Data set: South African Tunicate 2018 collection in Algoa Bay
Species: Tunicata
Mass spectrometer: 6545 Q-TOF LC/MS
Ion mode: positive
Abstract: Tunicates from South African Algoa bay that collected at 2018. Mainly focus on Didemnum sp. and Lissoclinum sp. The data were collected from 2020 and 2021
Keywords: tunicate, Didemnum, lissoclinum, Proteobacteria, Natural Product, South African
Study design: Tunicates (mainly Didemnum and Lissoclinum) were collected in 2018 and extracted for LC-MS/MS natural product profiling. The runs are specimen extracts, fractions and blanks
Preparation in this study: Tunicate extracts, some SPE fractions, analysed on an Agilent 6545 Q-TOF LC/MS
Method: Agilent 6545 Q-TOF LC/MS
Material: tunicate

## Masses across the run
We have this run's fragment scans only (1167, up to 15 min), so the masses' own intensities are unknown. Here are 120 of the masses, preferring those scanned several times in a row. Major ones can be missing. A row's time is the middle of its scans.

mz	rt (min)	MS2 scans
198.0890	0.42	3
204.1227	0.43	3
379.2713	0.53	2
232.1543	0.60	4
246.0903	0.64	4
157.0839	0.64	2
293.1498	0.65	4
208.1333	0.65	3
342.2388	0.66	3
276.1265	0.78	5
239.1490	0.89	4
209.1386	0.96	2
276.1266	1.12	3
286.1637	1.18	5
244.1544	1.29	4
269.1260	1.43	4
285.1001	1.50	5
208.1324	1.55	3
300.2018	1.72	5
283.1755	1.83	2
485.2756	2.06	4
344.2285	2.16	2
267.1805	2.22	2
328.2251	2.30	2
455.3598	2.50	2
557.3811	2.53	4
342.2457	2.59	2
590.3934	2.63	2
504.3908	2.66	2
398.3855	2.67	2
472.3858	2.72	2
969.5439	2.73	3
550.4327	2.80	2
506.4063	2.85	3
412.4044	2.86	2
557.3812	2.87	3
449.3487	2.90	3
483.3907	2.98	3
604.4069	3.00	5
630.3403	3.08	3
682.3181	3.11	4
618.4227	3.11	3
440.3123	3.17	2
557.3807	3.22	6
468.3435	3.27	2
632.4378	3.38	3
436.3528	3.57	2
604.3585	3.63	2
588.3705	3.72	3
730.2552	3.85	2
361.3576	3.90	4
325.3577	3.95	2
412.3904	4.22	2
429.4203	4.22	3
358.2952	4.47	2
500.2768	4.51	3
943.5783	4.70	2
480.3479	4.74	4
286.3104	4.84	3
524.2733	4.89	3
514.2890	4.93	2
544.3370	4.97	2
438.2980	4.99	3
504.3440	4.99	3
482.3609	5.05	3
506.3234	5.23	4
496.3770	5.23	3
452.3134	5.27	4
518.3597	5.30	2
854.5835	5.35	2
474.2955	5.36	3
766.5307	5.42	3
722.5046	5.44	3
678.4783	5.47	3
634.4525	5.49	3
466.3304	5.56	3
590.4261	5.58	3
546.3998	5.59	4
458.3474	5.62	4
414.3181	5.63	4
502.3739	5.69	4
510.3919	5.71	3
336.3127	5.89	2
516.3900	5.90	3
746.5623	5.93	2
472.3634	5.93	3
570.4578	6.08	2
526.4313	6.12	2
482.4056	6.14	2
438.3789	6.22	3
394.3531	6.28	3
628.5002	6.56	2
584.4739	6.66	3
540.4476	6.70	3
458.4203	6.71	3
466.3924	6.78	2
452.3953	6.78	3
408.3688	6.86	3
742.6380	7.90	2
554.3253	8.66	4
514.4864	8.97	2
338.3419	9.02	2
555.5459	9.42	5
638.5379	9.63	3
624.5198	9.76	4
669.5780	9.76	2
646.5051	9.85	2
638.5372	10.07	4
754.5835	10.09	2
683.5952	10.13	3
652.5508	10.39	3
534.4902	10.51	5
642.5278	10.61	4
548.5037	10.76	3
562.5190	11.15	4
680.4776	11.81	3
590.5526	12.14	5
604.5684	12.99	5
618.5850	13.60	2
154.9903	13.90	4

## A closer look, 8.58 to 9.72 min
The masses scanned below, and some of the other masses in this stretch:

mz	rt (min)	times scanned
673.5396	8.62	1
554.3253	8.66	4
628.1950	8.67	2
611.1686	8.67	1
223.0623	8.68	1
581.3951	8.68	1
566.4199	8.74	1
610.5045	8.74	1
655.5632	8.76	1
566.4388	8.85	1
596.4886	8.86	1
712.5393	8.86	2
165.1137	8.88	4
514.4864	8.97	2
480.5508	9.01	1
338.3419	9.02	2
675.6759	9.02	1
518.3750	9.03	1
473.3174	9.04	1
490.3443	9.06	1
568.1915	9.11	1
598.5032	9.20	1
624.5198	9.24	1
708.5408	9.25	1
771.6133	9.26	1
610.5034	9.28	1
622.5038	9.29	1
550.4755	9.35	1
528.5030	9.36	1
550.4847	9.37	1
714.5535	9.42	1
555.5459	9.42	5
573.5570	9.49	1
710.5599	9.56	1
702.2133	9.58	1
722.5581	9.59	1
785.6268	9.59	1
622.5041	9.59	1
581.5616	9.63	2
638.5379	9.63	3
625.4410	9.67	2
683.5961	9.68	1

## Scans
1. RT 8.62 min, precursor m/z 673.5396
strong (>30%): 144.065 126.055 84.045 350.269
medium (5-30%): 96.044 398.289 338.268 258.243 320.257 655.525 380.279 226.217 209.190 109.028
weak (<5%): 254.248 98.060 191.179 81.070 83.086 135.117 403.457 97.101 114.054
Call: Small ions: 144.065 C6H10NO3+, 126.055 C6H8NO2+, 109.028 C6H5O2+, 96.044 C5H6NO+, 84.045 C4H6NO+. No formula scored well. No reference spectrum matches.

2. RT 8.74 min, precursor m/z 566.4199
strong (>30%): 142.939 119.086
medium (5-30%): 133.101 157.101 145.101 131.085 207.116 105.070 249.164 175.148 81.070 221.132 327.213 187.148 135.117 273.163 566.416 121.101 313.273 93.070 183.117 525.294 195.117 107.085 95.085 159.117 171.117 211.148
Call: Small ions: 171.117 C13H15+, 159.117 C12H15+, 157.101 C12H13+, 145.101 C11H13+, 135.117 C10H15+, 133.101 C10H13+, 131.085 C10H11+, 121.101 C9H13+, 119.086 C9H11+, 107.085 C8H11+, 105.070 C8H9+, 95.085 C7H11+, 93.070 C7H9+, 81.070 C6H9+. No formula scored well. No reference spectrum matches.

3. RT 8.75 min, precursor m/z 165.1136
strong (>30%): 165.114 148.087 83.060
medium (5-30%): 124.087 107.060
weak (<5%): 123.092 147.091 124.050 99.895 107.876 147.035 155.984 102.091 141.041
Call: The ion is C8H13N4+. (p = 1.00).
Peak assignments:
  83.060 C4H7N2+ (loss of C4H6N2)
  107.060 C6H7N2+ (loss of C2H6N2)
  123.092 C7H11N2+ (loss of CH2N2)
  124.087 C6H10N3+ (loss of C2H3N)
  148.087 C8H10N3+ (loss of NH3)
  165.114 precursor

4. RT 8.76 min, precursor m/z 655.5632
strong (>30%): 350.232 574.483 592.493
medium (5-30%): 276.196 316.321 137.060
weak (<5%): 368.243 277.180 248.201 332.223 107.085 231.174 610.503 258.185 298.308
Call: Candidate ion formulas, none certain: C38H75N2O6+ 0.61. Assuming C38H75N2O6+: fragment formulas: 592.493 C36H66NO5+, 574.483 C36H64NO4+, 350.232 C20H32NO4+, 316.321 C19H42NO2+, 276.196 C17H26NO2+, 137.060 C8H9O2+. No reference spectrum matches.

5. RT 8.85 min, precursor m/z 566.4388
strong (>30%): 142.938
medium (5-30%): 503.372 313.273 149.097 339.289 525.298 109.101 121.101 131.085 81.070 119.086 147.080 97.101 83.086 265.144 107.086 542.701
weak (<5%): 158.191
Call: Small ions: 149.097 C10H13O+, 131.085 C10H11+, 121.101 C9H13+, 119.086 C9H11+, 109.101 C8H13+, 107.086 C8H11+, 97.101 C7H13+, 83.086 C6H11+, 81.070 C6H9+. No formula scored well. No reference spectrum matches.

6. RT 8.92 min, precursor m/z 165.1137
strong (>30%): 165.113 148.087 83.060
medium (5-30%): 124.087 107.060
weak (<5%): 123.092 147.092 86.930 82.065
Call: The ion is C8H13N4+. (p = 1.00).
Peak assignments:
  83.060 C4H7N2+ (loss of C4H6N2)
  107.060 C6H7N2+ (loss of C2H6N2)
  123.092 C7H11N2+ (loss of CH2N2)
  124.087 C6H10N3+ (loss of C2H3N)
  148.087 C8H10N3+ (loss of NH3)
  165.113 precursor

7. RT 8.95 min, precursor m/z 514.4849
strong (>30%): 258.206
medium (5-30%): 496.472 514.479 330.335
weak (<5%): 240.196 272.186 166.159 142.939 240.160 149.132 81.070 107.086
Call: Level 4: C31H63NO4 | [M+H]+.
Peak assignments:
  240.196 C14H26NO2+
  258.206 C14H28NO3+
  330.335 C20H44NO2+
  496.472 C31H62NO3+ (loss of H2O)
  514.479 precursor

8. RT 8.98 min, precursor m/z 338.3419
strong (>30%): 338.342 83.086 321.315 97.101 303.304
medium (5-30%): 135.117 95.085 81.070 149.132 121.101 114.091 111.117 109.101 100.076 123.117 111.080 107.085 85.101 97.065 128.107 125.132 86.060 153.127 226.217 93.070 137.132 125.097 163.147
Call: The ion is C22H44NO+. (p = 1.00). Class: Fatty Acyls. May be an in-source fragment.
Peak assignments:
  81.070 C6H9+
  83.086 C6H11+
  85.101 C6H13+
  86.060 C4H8NO+
  93.070 C7H9+
  95.085 C7H11+
  97.065 C6H9O+
  97.101 C7H13+
  100.076 C5H10NO+
  107.085 C8H11+
  109.101 C8H13+
  111.080 C7H11O+
  111.117 C8H15+
  114.091 C6H12NO+
  121.101 C9H13+
  123.117 C9H15+
  125.097 C8H13O+
  125.132 C9H17+
  128.107 C7H14NO+
  135.117 C10H15+
  137.132 C10H17+
  149.132 C11H17+
  153.127 C10H17O+
  163.147 C12H19+
  226.217 C14H28NO+
  303.304 C22H39+ (loss of H2O + NH3)
  321.315 C22H41O+ (loss of NH3)
  338.342 precursor

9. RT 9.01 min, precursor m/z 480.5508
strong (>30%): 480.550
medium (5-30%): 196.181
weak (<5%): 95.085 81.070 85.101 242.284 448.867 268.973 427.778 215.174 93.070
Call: Tentative composition C33H70N+.

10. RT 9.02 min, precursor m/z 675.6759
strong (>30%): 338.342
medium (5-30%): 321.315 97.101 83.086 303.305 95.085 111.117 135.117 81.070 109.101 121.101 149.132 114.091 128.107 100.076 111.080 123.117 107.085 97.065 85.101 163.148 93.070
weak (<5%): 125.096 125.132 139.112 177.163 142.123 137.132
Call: The ion is C44H87N2O2+. (p = 0.99). Class: Fatty Acyls.
Peak assignments:
  81.070 C6H9+
  83.086 C6H11+
  85.101 C6H13+
  93.070 C7H9+
  95.085 C7H11+
  97.065 C6H9O+
  97.101 C7H13+
  100.076 C5H10NO+
  107.085 C8H11+
  109.101 C8H13+
  111.080 C7H11O+
  111.117 C8H15+
  114.091 C6H12NO+
  121.101 C9H13+
  123.117 C9H15+
  125.096 C8H13O+
  125.132 C9H17+
  128.107 C7H14NO+
  135.117 C10H15+
  139.112 C9H15O+
  149.132 C11H17+
  163.148 C12H19+
  303.305 C22H39+
  321.315 C22H41O+
  338.342 C22H44NO+

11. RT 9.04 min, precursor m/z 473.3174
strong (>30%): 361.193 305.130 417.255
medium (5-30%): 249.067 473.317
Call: Ion C29H46O3P+, likely [M+H]+ of C29H45O3P; structure open. (p = 0.93). Class: Benzene and substituted derivatives.
Peak assignments:
  249.067 C13H14O3P+
  305.130 C17H22O3P+
  361.193 C21H30O3P+
  417.255 C25H38O3P+ (loss of C4H8)
  473.317 precursor
Chance of each structure for C29H45O3P [M+H]+:
  CC(C)(C)c1ccc(OP(C)(=O)Oc2ccc(C(C)(C)C)cc2C(C)(C)C)c(C(C)(C)C)c1, p=0.25
  bis(2,4-ditert-butylphenyl) methyl phosphite, COP(Oc1ccc(C(C)(C)C)cc1C(C)(C)C)Oc1ccc(C(C)(C)C)cc1C(C)(C)C, p=0.14
  Cc1cc(C(C)(C)C)c(OP(O)Oc2ccc(C(C)(C)C)cc2C(C)(C)C)c(C(C)(C)C)c1, p=0.11
  none of these, p=0.50

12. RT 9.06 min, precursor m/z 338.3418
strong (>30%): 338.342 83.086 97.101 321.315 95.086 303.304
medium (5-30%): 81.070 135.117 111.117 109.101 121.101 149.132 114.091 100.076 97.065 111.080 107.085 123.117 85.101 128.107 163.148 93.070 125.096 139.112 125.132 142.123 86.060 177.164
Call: The ion is C22H44NO+. (p = 1.00). Class: Fatty Acyls. May be an in-source fragment.
Peak assignments:
  81.070 C6H9+
  83.086 C6H11+
  85.101 C6H13+
  86.060 C4H8NO+
  93.070 C7H9+
  95.086 C7H11+
  97.065 C6H9O+
  97.101 C7H13+
  100.076 C5H10NO+
  107.085 C8H11+
  109.101 C8H13+
  111.080 C7H11O+
  111.117 C8H15+
  114.091 C6H12NO+
  121.101 C9H13+
  123.117 C9H15+
  125.096 C8H13O+
  125.132 C9H17+
  128.107 C7H14NO+
  135.117 C10H15+
  139.112 C9H15O+
  142.123 C8H16NO+
  149.132 C11H17+
  163.148 C12H19+
  177.164 C13H21+
  303.304 C22H39+ (loss of H2O + NH3)
  321.315 C22H41O+ (loss of NH3)
  338.342 precursor

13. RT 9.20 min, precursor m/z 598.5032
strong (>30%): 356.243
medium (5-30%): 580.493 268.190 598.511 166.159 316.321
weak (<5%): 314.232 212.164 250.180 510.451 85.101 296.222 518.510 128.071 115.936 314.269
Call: Tentative composition C35H68NO6+. (p = 0.79).
Peak assignments:
  166.159 C11H20N+
  268.190 C15H26NO3+
  314.232 C17H32NO4+
  316.321 C19H42NO2+
  356.243 C19H34NO5+
  580.493 C35H66NO5+ (loss of H2O)
  598.511 precursor

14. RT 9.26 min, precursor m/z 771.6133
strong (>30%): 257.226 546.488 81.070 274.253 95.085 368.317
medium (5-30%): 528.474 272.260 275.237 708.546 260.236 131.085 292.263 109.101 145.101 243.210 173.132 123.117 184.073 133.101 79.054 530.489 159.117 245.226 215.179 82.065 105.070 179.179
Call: Small ions: 173.132 C13H17+, 159.117 C12H15+, 145.101 C11H13+, 133.101 C10H13+, 131.085 C10H11+, 123.117 C9H15+, 109.101 C8H13+, 105.070 C8H9+, 95.085 C7H11+, 82.065 C5H8N+, 81.070 C6H9+, 79.054 C6H7+. No formula scored well. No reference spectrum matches.

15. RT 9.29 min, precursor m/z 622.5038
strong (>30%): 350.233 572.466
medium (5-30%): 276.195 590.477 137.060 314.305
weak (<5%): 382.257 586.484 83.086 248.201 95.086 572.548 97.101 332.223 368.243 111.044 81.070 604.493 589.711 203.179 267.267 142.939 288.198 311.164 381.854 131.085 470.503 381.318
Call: The ion is C37H68NO6+. (p = 0.93).
Peak assignments:
  137.060 C8H9O2+
  276.195 C17H26NO2+
  314.305 C19H40NO2+
  350.233 C20H32NO4+
  572.466 C36H62NO4+
  590.477 C36H64NO5+ (loss of CH4O)

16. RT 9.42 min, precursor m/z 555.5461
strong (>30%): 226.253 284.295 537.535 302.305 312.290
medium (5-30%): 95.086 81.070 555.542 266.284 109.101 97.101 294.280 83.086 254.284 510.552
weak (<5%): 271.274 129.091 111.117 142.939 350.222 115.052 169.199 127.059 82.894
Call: Ion C34H71N2O3+, likely [M+H]+ of C34H70N2O3; structure open. (p = 0.94). Class: Sphingolipids.
Peak assignments:
  81.070 C6H9+
  83.086 C6H11+
  95.086 C7H11+
  97.101 C7H13+
  109.101 C8H13+
  226.253 C15H32N+
  254.284 C17H36N+
  266.284 C18H36N+
  284.295 C18H38NO+
  294.280 C19H36NO+
  302.305 C18H40NO2+
  312.290 C19H38NO2+
  537.535 C34H69N2O2+ (loss of H2O)
  555.542 precursor

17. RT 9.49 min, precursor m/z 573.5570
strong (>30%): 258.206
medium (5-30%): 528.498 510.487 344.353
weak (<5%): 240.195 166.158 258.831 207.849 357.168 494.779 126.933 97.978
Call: Tentative composition C34H73N2O4+. This ion alone may not settle the call. (p = 0.89).
Peak assignments:
  240.195 C14H26NO2+
  258.206 C14H28NO3+
  344.353 C21H46NO2+
  510.487 C32H64NO3+
  528.498 C32H66NO4+ (loss of C2H7N)

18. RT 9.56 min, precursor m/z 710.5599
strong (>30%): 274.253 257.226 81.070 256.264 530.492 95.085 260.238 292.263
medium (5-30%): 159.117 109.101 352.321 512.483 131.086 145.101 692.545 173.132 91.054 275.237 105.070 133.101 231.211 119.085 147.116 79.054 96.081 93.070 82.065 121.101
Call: Probably HexCer 35:3;O2, C41H75NO8, as [M+H]+. (p = 0.87).
Peak assignments:
  79.054 C6H7+
  81.070 C6H9+
  82.065 C5H8N+
  91.054 C7H7+
  93.070 C7H9+
  95.085 C7H11+
  96.081 C6H10N+
  105.070 C8H9+
  109.101 C8H13+
  119.085 C9H11+
  121.101 C9H13+
  131.086 C10H11+
  133.101 C10H13+
  145.101 C11H13+
  147.116 C11H15+
  159.117 C12H15+
  173.132 C13H17+
  231.211 C17H27+
  256.264 C16H34NO+
  257.226 C19H29+
  260.238 C18H30N+
  274.253 C19H32N+
  275.237 C19H31O+
  292.263 C19H34NO+
  352.321 C22H42NO2+
  512.483 C35H62NO+
  530.492 C35H64NO2+
  692.545 C41H74NO7+ (loss of H2O)

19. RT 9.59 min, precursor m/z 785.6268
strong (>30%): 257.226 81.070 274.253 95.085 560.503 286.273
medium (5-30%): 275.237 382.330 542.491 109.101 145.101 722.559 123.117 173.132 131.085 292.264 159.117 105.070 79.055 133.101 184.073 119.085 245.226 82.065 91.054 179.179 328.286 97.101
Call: Small ions: 173.132 C13H17+, 159.117 C12H15+, 145.101 C11H13+, 133.101 C10H13+, 131.085 C10H11+, 123.117 C9H15+, 119.085 C9H11+, 109.101 C8H13+, 105.070 C8H9+, 97.101 C7H13+, 95.085 C7H11+, 91.054 C7H7+, 82.065 C5H8N+, 81.070 C6H9+, 79.055 C6H7+. No formula scored well. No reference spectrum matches.

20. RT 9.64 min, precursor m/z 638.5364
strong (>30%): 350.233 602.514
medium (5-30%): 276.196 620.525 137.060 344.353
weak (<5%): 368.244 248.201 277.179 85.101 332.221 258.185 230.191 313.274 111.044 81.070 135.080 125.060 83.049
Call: Tentative composition C38H72NO6+. (p = 0.65).
Peak assignments:
  137.060 C8H9O2+
  276.196 C17H26NO2+
  344.353 C21H46NO2+
  350.233 C20H32NO4+
  602.514 C38H68NO4+ (loss of 2 H2O)
  620.525 C38H70NO5+ (loss of H2O)

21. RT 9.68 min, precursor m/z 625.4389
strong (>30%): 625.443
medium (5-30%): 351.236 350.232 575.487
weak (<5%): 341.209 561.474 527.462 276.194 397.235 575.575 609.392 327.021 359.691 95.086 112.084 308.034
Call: Losses from the precursor: H3PO4 to 527.462. Small ions: 95.086 C7H11+. No formula scored well. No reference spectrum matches.

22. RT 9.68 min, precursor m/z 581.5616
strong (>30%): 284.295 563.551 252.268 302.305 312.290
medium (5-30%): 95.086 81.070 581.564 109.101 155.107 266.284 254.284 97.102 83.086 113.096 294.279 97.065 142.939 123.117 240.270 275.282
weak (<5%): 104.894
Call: The ion is C36H73N2O3+. (p = 0.99).
Peak assignments:
  81.070 C6H9+
  83.086 C6H11+
  95.086 C7H11+
  97.065 C6H9O+
  97.102 C7H13+
  109.101 C8H13+
  113.096 C7H13O+
  123.117 C9H15+
  155.107 C9H15O2+
  252.268 C17H34N+
  254.284 C17H36N+
  266.284 C18H36N+
  284.295 C18H38NO+
  294.279 C19H36NO+
  302.305 C18H40NO2+
  312.290 C19H38NO2+
  563.551 C36H71N2O2+ (loss of H2O)
  581.564 precursor

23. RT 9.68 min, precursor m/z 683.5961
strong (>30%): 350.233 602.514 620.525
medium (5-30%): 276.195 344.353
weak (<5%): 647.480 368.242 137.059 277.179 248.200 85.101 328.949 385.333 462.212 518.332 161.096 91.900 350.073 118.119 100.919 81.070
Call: Candidate ion formulas, none certain: C40H79N2O6+ 0.10. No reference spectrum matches.

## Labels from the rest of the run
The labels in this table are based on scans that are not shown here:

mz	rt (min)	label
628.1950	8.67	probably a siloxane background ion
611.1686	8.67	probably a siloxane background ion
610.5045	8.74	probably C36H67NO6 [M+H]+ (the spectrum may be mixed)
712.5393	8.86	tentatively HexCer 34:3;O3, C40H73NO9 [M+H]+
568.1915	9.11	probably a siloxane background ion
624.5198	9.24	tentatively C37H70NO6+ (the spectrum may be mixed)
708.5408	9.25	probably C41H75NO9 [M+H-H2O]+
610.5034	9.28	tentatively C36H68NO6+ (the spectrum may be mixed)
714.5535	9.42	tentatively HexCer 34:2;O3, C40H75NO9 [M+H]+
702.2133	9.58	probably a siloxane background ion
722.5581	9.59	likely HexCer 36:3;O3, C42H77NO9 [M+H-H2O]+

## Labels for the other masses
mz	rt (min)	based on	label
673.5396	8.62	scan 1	not assigned
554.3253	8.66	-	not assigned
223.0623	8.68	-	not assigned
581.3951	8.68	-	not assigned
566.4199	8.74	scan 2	not assigned
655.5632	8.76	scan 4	not assigned
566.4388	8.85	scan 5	not assigned
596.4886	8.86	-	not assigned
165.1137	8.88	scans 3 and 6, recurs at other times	C8H13N4+ (perhaps background, or a peak's tail)
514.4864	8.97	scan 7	probably C31H63NO4 [M+H]+
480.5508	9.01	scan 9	tentatively C33H70N+
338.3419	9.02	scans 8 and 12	C22H44NO+
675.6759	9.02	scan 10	C44H87N2O2+
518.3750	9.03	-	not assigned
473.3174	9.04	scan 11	probably C29H45O3P [M+H]+
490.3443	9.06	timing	probably [M+NH4]+ of the molecule that gives 473.3174 (C29H45O3P)
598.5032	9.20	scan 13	tentatively C35H68NO6+
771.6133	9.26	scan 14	not assigned
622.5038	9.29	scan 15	C37H68NO6+
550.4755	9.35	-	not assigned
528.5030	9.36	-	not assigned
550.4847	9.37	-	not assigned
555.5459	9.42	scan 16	probably C34H70N2O3 [M+H]+
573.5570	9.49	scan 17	tentatively C34H73N2O4+
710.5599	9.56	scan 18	likely HexCer 35:3;O2, C41H75NO8 [M+H]+
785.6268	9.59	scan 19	not assigned
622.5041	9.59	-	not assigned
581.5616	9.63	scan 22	C36H73N2O3+
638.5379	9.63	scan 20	tentatively C38H72NO6+
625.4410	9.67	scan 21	not assigned
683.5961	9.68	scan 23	not assigned

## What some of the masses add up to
- At 9.04 min, 2 masses probably come from one molecule, C29H45O3P: 473.3174 [M+H]+ and 490.3443 [M+NH4]+.